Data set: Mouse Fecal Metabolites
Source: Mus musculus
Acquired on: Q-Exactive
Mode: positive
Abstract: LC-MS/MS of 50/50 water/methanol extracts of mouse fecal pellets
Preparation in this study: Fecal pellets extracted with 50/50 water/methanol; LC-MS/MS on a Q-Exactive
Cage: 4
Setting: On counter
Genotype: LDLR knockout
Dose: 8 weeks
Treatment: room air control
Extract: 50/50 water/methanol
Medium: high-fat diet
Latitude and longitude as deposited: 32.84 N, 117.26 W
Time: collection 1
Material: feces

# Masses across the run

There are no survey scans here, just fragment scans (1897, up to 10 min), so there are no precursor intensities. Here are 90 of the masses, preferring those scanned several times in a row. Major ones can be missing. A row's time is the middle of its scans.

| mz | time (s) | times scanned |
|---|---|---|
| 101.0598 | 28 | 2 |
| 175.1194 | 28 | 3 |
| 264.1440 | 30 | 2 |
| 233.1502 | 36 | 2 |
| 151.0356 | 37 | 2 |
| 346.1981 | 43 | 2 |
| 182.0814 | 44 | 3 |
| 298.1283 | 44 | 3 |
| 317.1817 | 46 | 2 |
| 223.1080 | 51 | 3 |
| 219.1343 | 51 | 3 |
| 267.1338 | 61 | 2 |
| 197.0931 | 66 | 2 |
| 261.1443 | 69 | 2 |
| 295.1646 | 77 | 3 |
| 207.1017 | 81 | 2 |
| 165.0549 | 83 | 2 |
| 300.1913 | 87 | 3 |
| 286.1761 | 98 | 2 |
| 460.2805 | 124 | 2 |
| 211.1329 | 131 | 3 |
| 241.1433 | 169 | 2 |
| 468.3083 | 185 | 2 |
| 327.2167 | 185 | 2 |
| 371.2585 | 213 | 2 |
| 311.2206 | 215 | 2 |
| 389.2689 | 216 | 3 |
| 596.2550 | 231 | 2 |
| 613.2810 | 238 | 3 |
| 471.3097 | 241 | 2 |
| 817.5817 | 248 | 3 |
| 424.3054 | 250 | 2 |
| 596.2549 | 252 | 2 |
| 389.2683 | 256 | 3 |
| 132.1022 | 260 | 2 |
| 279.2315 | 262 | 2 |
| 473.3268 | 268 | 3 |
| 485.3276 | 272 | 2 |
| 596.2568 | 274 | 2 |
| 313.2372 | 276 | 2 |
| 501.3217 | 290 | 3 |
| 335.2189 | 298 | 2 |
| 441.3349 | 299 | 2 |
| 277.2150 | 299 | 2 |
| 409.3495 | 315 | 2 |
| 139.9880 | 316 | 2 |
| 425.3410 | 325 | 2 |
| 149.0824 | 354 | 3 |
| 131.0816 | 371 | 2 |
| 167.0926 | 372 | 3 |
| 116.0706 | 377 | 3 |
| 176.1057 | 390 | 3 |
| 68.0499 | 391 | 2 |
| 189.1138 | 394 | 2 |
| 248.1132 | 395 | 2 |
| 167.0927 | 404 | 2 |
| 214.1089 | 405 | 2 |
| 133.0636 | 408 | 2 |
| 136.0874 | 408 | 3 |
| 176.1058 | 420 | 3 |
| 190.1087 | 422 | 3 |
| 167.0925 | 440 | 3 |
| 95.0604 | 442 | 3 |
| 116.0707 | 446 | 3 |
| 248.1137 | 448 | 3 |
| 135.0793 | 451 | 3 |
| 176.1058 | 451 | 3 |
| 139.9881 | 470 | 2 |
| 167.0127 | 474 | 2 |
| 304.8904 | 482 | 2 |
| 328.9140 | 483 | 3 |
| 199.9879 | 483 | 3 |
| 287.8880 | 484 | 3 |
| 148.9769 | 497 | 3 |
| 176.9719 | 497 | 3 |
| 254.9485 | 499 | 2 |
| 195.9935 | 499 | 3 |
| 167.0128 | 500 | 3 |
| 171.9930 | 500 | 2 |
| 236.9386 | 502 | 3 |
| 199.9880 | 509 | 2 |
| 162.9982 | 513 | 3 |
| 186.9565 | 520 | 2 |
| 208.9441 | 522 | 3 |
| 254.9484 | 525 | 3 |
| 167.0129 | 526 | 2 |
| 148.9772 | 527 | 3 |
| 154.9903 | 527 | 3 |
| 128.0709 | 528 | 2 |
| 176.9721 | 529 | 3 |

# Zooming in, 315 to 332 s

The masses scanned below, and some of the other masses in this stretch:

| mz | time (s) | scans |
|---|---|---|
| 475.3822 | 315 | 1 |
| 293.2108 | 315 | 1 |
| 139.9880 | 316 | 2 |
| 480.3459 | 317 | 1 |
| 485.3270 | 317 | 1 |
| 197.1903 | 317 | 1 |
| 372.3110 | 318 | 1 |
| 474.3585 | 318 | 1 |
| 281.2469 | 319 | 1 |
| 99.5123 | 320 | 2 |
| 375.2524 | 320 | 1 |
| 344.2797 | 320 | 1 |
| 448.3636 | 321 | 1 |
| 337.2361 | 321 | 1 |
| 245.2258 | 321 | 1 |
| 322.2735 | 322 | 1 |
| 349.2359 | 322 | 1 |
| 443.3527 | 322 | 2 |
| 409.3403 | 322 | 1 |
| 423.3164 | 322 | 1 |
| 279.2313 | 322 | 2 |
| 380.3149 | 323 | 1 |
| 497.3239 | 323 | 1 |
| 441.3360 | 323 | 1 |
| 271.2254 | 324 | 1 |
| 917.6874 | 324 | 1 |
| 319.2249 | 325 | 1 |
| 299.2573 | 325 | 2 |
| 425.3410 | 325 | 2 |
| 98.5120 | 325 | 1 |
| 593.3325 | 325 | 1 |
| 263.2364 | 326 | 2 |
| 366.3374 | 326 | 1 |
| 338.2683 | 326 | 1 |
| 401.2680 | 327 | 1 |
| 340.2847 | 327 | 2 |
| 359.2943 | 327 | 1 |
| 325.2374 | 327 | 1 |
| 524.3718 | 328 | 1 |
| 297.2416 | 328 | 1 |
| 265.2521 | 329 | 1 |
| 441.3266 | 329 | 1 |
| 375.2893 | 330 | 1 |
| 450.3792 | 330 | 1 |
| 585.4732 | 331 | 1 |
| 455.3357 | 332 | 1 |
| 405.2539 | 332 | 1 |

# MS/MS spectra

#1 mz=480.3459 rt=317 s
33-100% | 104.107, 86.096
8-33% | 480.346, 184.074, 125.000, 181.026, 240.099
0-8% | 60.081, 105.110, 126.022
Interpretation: The ion is C24H51NO6P+. Estimated probability 0.94. Likely class: Glycerophospholipids. This scan alone may not settle the call.
Fragment ions: 60.081 C3H10N+ | 86.096 C5H12N+ | 104.107 C5H14NO+ | 125.000 C2H6O4P+ | 181.026 C5H10O5P+ | 184.074 C5H15NO4P+ | 240.099 C8H19NO5P+ | 480.346 precursor

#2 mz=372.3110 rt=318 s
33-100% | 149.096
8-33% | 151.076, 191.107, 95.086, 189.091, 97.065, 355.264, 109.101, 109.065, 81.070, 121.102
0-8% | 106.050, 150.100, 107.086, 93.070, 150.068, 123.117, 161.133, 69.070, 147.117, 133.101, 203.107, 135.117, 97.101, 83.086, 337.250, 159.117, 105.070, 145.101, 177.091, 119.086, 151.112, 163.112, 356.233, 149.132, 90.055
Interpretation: Tentative composition C21H42NO4+. Estimated probability 0.59.
Fragment ions: 69.070 C5H9+ | 81.070 C6H9+ | 83.086 C6H11+ | 93.070 C7H9+ | 95.086 C7H11+ | 97.065 C6H9O+ | 97.101 C7H13+ | 106.050 C3H8NO3+ | 107.086 C8H11+ | 109.065 C7H9O+ | 109.101 C8H13+ | 123.117 C9H15+ | 133.101 C10H13+ | 135.117 C10H15+ | 147.117 C11H15+ | 149.096 C10H13O+ | 151.076 C9H11O2+ | 159.117 C12H15+ | 161.133 C12H17+ | 191.107 C12H15O2+

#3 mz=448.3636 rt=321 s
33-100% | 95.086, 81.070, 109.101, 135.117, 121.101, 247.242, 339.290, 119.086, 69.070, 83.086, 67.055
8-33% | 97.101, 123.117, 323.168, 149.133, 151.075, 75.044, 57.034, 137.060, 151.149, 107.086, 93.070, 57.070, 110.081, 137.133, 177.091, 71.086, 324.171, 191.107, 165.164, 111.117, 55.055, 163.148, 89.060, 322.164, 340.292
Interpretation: Tentative composition C24H50NO6+. Estimated probability 0.68.
Fragment ions: 55.055 C4H7+ | 57.034 C3H5O+ | 57.070 C4H9+ | 67.055 C5H7+ | 69.070 C5H9+ | 71.086 C5H11+ | 75.044 C3H7O2+ | 81.070 C6H9+ | 83.086 C6H11+ | 93.070 C7H9+ | 95.086 C7H11+ | 97.101 C7H13+ | 107.086 C8H11+ | 109.101 C8H13+ | 111.117 C8H15+ | 119.086 C9H11+ | 123.117 C9H15+ | 135.117 C10H15+ | 137.060 C8H9O2+ | 137.133 C10H17+ | 149.133 C11H17+ | 151.075 C9H11O2+ | 151.149 C11H19+ | 163.148 C12H19+ | 165.164 C12H21+ | 177.091 C11H13O2+ | 191.107 C12H15O2+ | 339.290 C21H39O3+

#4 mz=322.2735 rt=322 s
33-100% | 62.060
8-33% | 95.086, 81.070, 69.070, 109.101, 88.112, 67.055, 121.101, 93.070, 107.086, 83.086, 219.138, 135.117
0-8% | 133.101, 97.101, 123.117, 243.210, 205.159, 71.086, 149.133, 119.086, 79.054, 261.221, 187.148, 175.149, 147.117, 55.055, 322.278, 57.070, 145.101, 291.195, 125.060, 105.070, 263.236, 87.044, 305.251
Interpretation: Tentatively the lipid NAE 18:3 (C20H35NO2, [M+H]+). Estimated probability 0.95.
Fragment ions: 55.055 C4H7+ | 57.070 C4H9+ | 62.060 C2H8NO+ | 67.055 C5H7+ | 69.070 C5H9+ | 71.086 C5H11+ | 79.054 C6H7+ | 81.070 C6H9+ | 83.086 C6H11+ | 88.112 C5H14N+ | 93.070 C7H9+ | 95.086 C7H11+ | 97.101 C7H13+ | 107.086 C8H11+ | 109.101 C8H13+ | 119.086 C9H11+ | 123.117 C9H15+ loss of C11H21NO2 | 133.101 C10H13+ loss of C10H23NO2 | 135.117 C10H15+ loss of C10H21NO2 | 145.101 C11H13+ | 147.117 C11H15+ loss of C9H21NO2 | 149.133 C11H17+ loss of C9H19NO2 | 175.149 C13H19+ loss of C7H17NO2 | 205.159 C14H21O+ loss of C6H15NO | 243.210 C18H27+ | 261.221 C18H29O+ loss of C2H7NO | 322.278 precursor

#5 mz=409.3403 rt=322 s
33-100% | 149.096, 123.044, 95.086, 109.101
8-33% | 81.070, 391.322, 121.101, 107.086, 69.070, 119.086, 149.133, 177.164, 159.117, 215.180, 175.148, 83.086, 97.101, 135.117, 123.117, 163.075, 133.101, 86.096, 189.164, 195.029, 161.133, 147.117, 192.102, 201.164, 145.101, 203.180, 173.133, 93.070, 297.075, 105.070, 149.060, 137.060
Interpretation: By mass alone: 173.133 C13H17+, 161.133 C12H17+, 159.117 C12H15+, 149.133 C11H17+, 147.117 C11H15+, 145.101 C11H13+, 135.117 C10H15+, 133.101 C10H13+, 123.117 C9H15+, 119.086 C9H11+, 109.101 C8H13+, 107.086 C8H11+, 105.070 C8H9+, 97.101 C7H13+, 95.086 C7H11+, 93.070 C7H9+, 86.096 C5H12N+, 83.086 C6H11+, 81.070 C6H9+, 69.070 C5H9+.

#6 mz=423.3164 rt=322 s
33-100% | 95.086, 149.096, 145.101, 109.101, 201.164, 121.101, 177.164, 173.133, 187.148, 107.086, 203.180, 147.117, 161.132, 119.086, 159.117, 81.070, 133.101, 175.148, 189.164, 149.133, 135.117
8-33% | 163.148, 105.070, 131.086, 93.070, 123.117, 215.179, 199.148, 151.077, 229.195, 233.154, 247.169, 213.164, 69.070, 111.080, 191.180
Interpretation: By mass alone: 173.133 C13H17+, 163.148 C12H19+, 161.132 C12H17+, 159.117 C12H15+, 149.133 C11H17+, 147.117 C11H15+, 145.101 C11H13+, 135.117 C10H15+, 133.101 C10H13+, 131.086 C10H11+, 123.117 C9H15+, 119.086 C9H11+, 109.101 C8H13+, 107.086 C8H11+, 105.070 C8H9+, 95.086 C7H11+, 93.070 C7H9+, 81.070 C6H9+, 69.070 C5H9+.

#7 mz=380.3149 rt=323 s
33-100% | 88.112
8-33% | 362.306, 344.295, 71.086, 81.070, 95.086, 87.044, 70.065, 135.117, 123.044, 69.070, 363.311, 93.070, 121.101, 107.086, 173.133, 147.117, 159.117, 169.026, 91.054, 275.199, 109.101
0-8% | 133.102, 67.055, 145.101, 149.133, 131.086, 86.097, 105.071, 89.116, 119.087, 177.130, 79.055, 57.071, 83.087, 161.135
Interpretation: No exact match. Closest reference: *NCCCCC with * = one 18:3 acyl chain ([M+H]+ 348.3261), shifted by +31.9898 (+O2). Likely C23H41NO3, observed as [M+H]+. The formula is firmer than the structure.
Fragment ions: 57.071 C4H9+ | 67.055 C5H7+ | 69.070 C5H9+ | 71.086 C5H11+ | 79.055 C6H7+ | 81.070 C6H9+ | 83.087 C6H11+ | 86.097 C5H12N+ | 87.044 C4H7O2+ | 88.112 C5H14N+ | 91.054 C7H7+ | 93.070 C7H9+ | 95.086 C7H11+ | 105.071 C8H9+ | 107.086 C8H11+ | 109.101 C8H13+ | 123.044 C7H7O2+ | 131.086 C10H11+ | 133.102 C10H13+ | 135.117 C10H15+ | 145.101 C11H13+ | 147.117 C11H15+ | 149.133 C11H17+ | 159.117 C12H15+ | 173.133 C13H17+

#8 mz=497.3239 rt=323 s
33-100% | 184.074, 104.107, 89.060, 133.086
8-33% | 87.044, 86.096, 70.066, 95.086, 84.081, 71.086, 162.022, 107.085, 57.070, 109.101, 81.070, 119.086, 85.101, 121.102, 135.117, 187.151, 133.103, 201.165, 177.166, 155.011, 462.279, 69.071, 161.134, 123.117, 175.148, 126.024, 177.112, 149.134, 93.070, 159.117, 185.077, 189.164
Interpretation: By mass alone: 159.117 C12H15+, 135.117 C10H15+, 123.117 C9H15+, 119.086 C9H11+, 109.101 C8H13+, 107.085 C8H11+, 104.107 C5H14NO+, 95.086 C7H11+, 93.070 C7H9+, 89.060 C4H9O2+, 87.044 C4H7O2+, 86.096 C5H12N+, 85.101 C6H13+, 84.081 C5H10N+, 81.070 C6H9+, 71.086 C5H11+, 70.066 C4H8N+, 69.071 C5H9+, 57.070 C4H9+. Possible markers: 104.107 (choline), 89.060 (polyethylene glycol unit), 84.081 (lysine or pipecolate immonium).

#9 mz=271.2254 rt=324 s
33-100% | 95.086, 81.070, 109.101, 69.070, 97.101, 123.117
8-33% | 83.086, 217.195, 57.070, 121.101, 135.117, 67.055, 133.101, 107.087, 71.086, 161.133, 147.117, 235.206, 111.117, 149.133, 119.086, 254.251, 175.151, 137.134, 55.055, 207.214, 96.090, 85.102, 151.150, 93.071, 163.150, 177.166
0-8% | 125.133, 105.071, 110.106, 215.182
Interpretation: Ion C16H31O3+, likely [M+H]+ of C16H30O3; structure open. Estimated probability 0.90.
Fragment ions: 55.055 C4H7+ | 57.070 C4H9+ | 67.055 C5H7+ | 69.070 C5H9+ | 71.086 C5H11+ | 81.070 C6H9+ loss of C10H22O3 | 83.086 C6H11+ loss of C10H20O3 | 85.102 C6H13+ loss of C10H18O3 | 93.071 C7H9+ | 95.086 C7H11+ loss of C9H20O3 | 97.101 C7H13+ loss of C9H18O3 | 105.071 C8H9+ | 107.087 C8H11+ | 109.101 C8H13+ loss of C8H18O3 | 111.117 C8H15+ loss of C8H16O3 | 119.086 C9H11+ | 123.117 C9H15+ loss of C7H16O3 | 125.133 C9H17+ loss of C7H14O3 | 133.101 C10H13+ | 135.117 C10H15+ | 147.117 C11H15+ | 149.133 C11H17+ | 217.195 C16H25+ loss of 3 H2O | 235.206 C16H27O+ loss of 2 H2O

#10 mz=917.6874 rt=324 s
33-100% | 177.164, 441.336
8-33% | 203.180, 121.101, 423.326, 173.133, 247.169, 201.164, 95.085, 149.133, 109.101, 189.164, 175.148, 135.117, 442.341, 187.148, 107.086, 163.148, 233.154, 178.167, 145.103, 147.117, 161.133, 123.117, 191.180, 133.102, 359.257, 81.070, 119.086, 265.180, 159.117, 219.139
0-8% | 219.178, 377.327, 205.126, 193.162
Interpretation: The ion is C58H93O8+. Estimated probability 0.94.
Fragment ions: 81.070 C6H9+ | 95.085 C7H11+ | 107.086 C8H11+ | 109.101 C8H13+ | 119.086 C9H11+ | 123.117 C9H15+ | 133.102 C10H13+ | 135.117 C10H15+ | 147.117 C11H15+ | 149.133 C11H17+ | 159.117 C12H15+ | 161.133 C12H17+ | 163.148 C12H19+ | 173.133 C13H17+ | 175.148 C13H19+ | 177.164 C13H21+ | 187.148 C14H19+ | 189.164 C14H21+ | 191.180 C14H23+ | 201.164 C15H21+ | 203.180 C15H23+ | 219.139 C14H19O2+ | 233.154 C15H21O2+ | 247.169 C16H23O2+ | 265.180 C16H25O3+ | 359.257 C23H35O3+ | 377.327 C21H45O5+ | 423.326 C29H43O2+ | 441.336 C29H45O3+

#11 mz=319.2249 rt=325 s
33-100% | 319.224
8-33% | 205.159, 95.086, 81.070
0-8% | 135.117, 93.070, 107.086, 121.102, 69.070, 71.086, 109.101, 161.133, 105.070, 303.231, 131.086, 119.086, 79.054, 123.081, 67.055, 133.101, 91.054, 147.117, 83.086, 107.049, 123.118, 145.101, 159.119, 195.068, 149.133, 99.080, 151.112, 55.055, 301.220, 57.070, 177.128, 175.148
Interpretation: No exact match. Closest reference: FA 18:4 ([M+H]+ 277.2162), shifted by +42.0106 (+C2H2O). Likely C20H30O3, observed as [M+H]+. Treat the relationship as a lead only.
Fragment ions: 55.055 C4H7+ | 57.070 C4H9+ | 67.055 C5H7+ | 69.070 C5H9+ | 71.086 C5H11+ | 79.054 C6H7+ | 81.070 C6H9+ | 83.086 C6H11+ | 91.054 C7H7+ | 93.070 C7H9+ | 95.086 C7H11+ | 99.080 C6H11O+ | 105.070 C8H9+ | 107.086 C8H11+ | 109.101 C8H13+ | 119.086 C9H11+ | 123.081 C8H11O+ loss of C12H20O2 | 131.086 C10H11+ loss of C10H20O3 | 133.101 C10H13+ loss of C10H18O3 | 135.117 C10H15+ loss of C10H16O3 | 145.101 C11H13+ loss of C9H18O3 | 147.117 C11H15+ loss of C9H16O3 | 149.133 C11H17+ loss of C9H14O3 | 151.112 C10H15O+ loss of C10H16O2 | 161.133 C12H17+ loss of C8H14O3 | 175.148 C13H19+ loss of C7H12O3 | 177.128 C12H17O+ loss of C8H14O2 | 205.159 C14H21O+ loss of C6H10O2 | 319.224 precursor

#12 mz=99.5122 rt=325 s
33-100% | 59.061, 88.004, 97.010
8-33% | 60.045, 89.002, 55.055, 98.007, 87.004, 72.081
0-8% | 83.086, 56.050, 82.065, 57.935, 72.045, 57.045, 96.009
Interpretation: Unassigned.

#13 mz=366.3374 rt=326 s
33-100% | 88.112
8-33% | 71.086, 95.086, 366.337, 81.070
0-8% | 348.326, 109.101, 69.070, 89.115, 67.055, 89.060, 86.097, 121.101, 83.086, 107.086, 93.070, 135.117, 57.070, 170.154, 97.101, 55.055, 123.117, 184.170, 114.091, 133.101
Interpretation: Ion C23H44NO2+, likely [M+H]+ of C23H43NO2; structure open. Estimated probability 0.84.
Fragment ions: 67.055 C5H7+ | 69.070 C5H9+ | 71.086 C5H11+ | 81.070 C6H9+ | 88.112 C5H14N+ | 95.086 C7H11+ | 109.101 C8H13+ | 348.326 C23H42NO+ loss of H2O | 366.337 precursor
Structure candidates for C23H43NO2 [M+H]+, most likely first: N-pentyl-11-[(2S,3R)-3-pentyloxiran-2-yl]undec-9-enamide, CCCCCNC(=O)CCCCCCCC=CCC1OC1CCCCC, p=23% | not listed, p=77%

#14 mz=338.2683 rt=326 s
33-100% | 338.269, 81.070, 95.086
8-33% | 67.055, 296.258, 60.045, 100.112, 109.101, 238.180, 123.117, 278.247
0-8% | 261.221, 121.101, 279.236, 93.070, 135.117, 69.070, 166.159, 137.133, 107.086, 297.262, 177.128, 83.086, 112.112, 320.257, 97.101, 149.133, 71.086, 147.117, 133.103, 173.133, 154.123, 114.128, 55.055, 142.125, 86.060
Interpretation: The ion is C20H36NO3+. Estimated probability 1.00.
Fragment ions: 55.055 C4H7+ | 60.045 C2H6NO+ | 67.055 C5H7+ | 69.070 C5H9+ | 71.086 C5H11+ | 81.070 C6H9+ | 83.086 C6H11+ | 86.060 C4H8NO+ | 93.070 C7H9+ | 95.086 C7H11+ | 97.101 C7H13+ | 100.112 C6H14N+ | 107.086 C8H11+ | 109.101 C8H13+ | 112.112 C7H14N+ | 114.128 C7H16N+ | 123.117 C9H15+ | 135.117 C10H15+ | 137.133 C10H17+ | 147.117 C11H15+ loss of C9H21NO3 | 149.133 C11H17+ loss of C9H19NO3 | 154.123 C9H16NO+ loss of C11H20O2 | 166.159 C11H20N+ loss of C9H16O3 | 173.133 C13H17+ | 177.128 C12H17O+ loss of C8H19NO2 | 238.180 C14H24NO2+ loss of C6H12O | 261.221 C18H29O+ loss of C2H7NO2 | 278.247 C18H32NO+ loss of C2H4O2 | 296.258 C18H34NO2+ loss of C2H2O | 320.257 C20H34NO2+ loss of H2O | 338.269 precursor

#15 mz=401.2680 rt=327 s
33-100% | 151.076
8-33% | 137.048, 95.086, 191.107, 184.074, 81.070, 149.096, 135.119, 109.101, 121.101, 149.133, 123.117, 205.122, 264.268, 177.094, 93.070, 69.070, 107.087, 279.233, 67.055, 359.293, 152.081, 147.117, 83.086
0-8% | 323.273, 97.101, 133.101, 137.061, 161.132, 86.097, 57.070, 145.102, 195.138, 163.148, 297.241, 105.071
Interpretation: Ion C23H38NaO4+, likely [M+Na]+ of C23H38O4; structure open. This ion alone may not settle the call. Estimated probability 0.85.
Fragment ions: 57.070 C4H9+ | 67.055 C5H7+ | 69.070 C5H9+ | 81.070 C6H9+ | 83.086 C6H11+ | 93.070 C7H9+ | 95.086 C7H11+ | 97.101 C7H13+ | 105.071 C8H9+ | 107.087 C8H11+ | 109.101 C8H13+ | 123.117 C9H15+ | 133.101 C10H13+ | 145.102 C11H13+ | 147.117 C11H15+ | 149.096 C10H13O+ | 149.133 C11H17+ | 151.076 C9H11O2+ | 161.132 C12H17+ | 163.148 C12H19+ | 191.107 C12H15O2+ | 195.138 C12H19O2+ | 205.122 C13H17O2+ loss of C10H21NaO2 | 279.233 C18H31O2+ loss of C5H7NaO2

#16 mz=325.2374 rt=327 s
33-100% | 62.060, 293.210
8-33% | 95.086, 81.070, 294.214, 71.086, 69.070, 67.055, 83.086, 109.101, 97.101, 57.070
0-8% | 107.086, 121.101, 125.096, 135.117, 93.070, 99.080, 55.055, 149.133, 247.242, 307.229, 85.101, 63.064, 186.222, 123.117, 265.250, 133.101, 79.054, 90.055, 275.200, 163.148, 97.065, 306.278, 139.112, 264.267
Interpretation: The ion is C19H33O4+. This scan alone may not settle the call. Some main peaks are unassigned, so the spectrum may be mixed.

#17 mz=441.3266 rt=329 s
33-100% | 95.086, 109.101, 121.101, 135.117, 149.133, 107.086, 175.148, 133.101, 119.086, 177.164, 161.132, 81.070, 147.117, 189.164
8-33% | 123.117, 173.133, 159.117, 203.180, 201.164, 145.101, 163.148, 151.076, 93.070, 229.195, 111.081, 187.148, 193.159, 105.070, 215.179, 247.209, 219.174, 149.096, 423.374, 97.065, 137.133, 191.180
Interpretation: Tentative formulas, best first: C31H41N2+, score 0.31. By mass alone: 173.133 C13H17+, 163.148 C12H19+, 161.132 C12H17+, 159.117 C12H15+, 149.133 C11H17+, 147.117 C11H15+, 145.101 C11H13+, 137.133 C10H17+, 135.117 C10H15+, 133.101 C10H13+, 123.117 C9H15+, 119.086 C9H11+, 109.101 C8H13+, 107.086 C8H11+, 105.070 C8H9+, 95.086 C7H11+, 93.070 C7H9+, 81.070 C6H9+.

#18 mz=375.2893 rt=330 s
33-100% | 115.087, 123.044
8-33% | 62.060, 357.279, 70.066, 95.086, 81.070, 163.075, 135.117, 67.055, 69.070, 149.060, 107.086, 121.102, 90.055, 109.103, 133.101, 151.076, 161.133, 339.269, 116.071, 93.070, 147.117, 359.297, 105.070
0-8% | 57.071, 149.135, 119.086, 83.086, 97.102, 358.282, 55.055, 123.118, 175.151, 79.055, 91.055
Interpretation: Neutral losses: H2O to 357.279. By mass alone: 161.133 C12H17+, 147.117 C11H15+, 135.117 C10H15+, 133.101 C10H13+, 119.086 C9H11+, 116.071 C5H10NO2+, 115.087 C5H11N2O+, 109.103 C8H13+, 107.086 C8H11+, 105.070 C8H9+, 97.102 C7H13+, 95.086 C7H11+, 93.070 C7H9+, 91.055 C7H7+, 90.055 C3H8NO2+, 83.086 C6H11+, 81.070 C6H9+, 79.055 C6H7+, 70.066 C4H8N+, 69.070 C5H9+, 67.055 C5H7+, 62.060 C2H8NO+, 57.071 C4H9+, 55.055 C4H7+. Possible markers: 70.066 (proline immonium).

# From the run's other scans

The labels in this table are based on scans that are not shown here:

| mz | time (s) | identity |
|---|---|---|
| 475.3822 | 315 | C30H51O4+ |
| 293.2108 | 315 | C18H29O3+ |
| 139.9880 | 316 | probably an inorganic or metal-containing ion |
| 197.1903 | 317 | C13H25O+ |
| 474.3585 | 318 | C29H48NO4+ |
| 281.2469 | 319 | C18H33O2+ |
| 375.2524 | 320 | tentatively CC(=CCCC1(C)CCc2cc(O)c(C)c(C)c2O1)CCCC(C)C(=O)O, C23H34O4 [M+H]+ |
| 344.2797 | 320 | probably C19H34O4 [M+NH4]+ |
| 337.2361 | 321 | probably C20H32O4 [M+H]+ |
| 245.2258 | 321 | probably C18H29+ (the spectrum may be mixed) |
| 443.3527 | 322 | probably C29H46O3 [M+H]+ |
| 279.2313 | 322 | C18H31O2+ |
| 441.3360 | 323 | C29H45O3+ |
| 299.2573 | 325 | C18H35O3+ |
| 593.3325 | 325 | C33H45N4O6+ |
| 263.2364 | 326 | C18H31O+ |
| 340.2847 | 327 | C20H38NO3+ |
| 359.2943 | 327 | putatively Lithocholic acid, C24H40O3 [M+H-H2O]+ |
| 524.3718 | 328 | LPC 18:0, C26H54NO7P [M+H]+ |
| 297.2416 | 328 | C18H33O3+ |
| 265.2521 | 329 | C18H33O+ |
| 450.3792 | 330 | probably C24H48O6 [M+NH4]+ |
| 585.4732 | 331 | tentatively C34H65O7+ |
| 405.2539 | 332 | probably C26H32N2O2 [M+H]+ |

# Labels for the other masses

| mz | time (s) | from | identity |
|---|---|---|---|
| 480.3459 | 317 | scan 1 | probably C24H51NO6P+ |
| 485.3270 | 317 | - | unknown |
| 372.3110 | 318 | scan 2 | tentatively C21H42NO4+ |
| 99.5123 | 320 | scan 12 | unknown |
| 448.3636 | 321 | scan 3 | tentatively C24H50NO6+ |
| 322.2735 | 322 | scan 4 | tentatively NAE 18:3, C20H35NO2 [M+H]+ |
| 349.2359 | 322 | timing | probably [M+Na]+ of the molecule that gives 344.2797 (C19H34O4) |
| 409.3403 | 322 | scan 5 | unknown |
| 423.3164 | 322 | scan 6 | unknown |
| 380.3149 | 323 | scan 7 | probably C23H41NO3 [M+H]+ |
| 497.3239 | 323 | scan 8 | unknown |
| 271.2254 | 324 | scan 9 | probably C16H30O3 [M+H]+ |
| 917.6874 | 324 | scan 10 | C58H93O8+ |
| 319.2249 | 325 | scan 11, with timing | probably [M+H-H2O]+ of the molecule that gives 337.2361 (C20H32O4) |
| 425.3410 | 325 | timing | probably [M+H-H2O]+ of the molecule that gives 443.3527 (C29H46O3) |
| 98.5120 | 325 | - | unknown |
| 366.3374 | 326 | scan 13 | probably C23H43NO2 [M+H]+ |
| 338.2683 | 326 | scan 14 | C20H36NO3+ |
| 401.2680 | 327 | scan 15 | probably C23H38O4 [M+Na]+ |
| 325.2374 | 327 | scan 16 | probably C19H33O4+ (the spectrum may be mixed) |
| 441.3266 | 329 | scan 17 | unknown |
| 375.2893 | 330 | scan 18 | unknown |
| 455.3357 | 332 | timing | probably [M+Na]+ of the molecule that gives 450.3792 (C24H48O6) |

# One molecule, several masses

- At 320 s, 2 masses probably come from one molecule, C19H34O4: 344.2797 [M+NH4]+ and 349.2359 [M+Na]+.
- At 321 s, 2 masses probably come from one molecule, C20H32O4: 337.2361 [M+H]+ and 319.2249 [M+H-H2O]+.
- At 322 s, 2 masses probably come from one molecule, C29H46O3: 443.3527 [M+H]+ and 425.3410 [M+H-H2O]+.
- At 330 s, 2 masses probably come from one molecule, C24H48O6: 450.3792 [M+NH4]+ and 455.3357 [M+Na]+.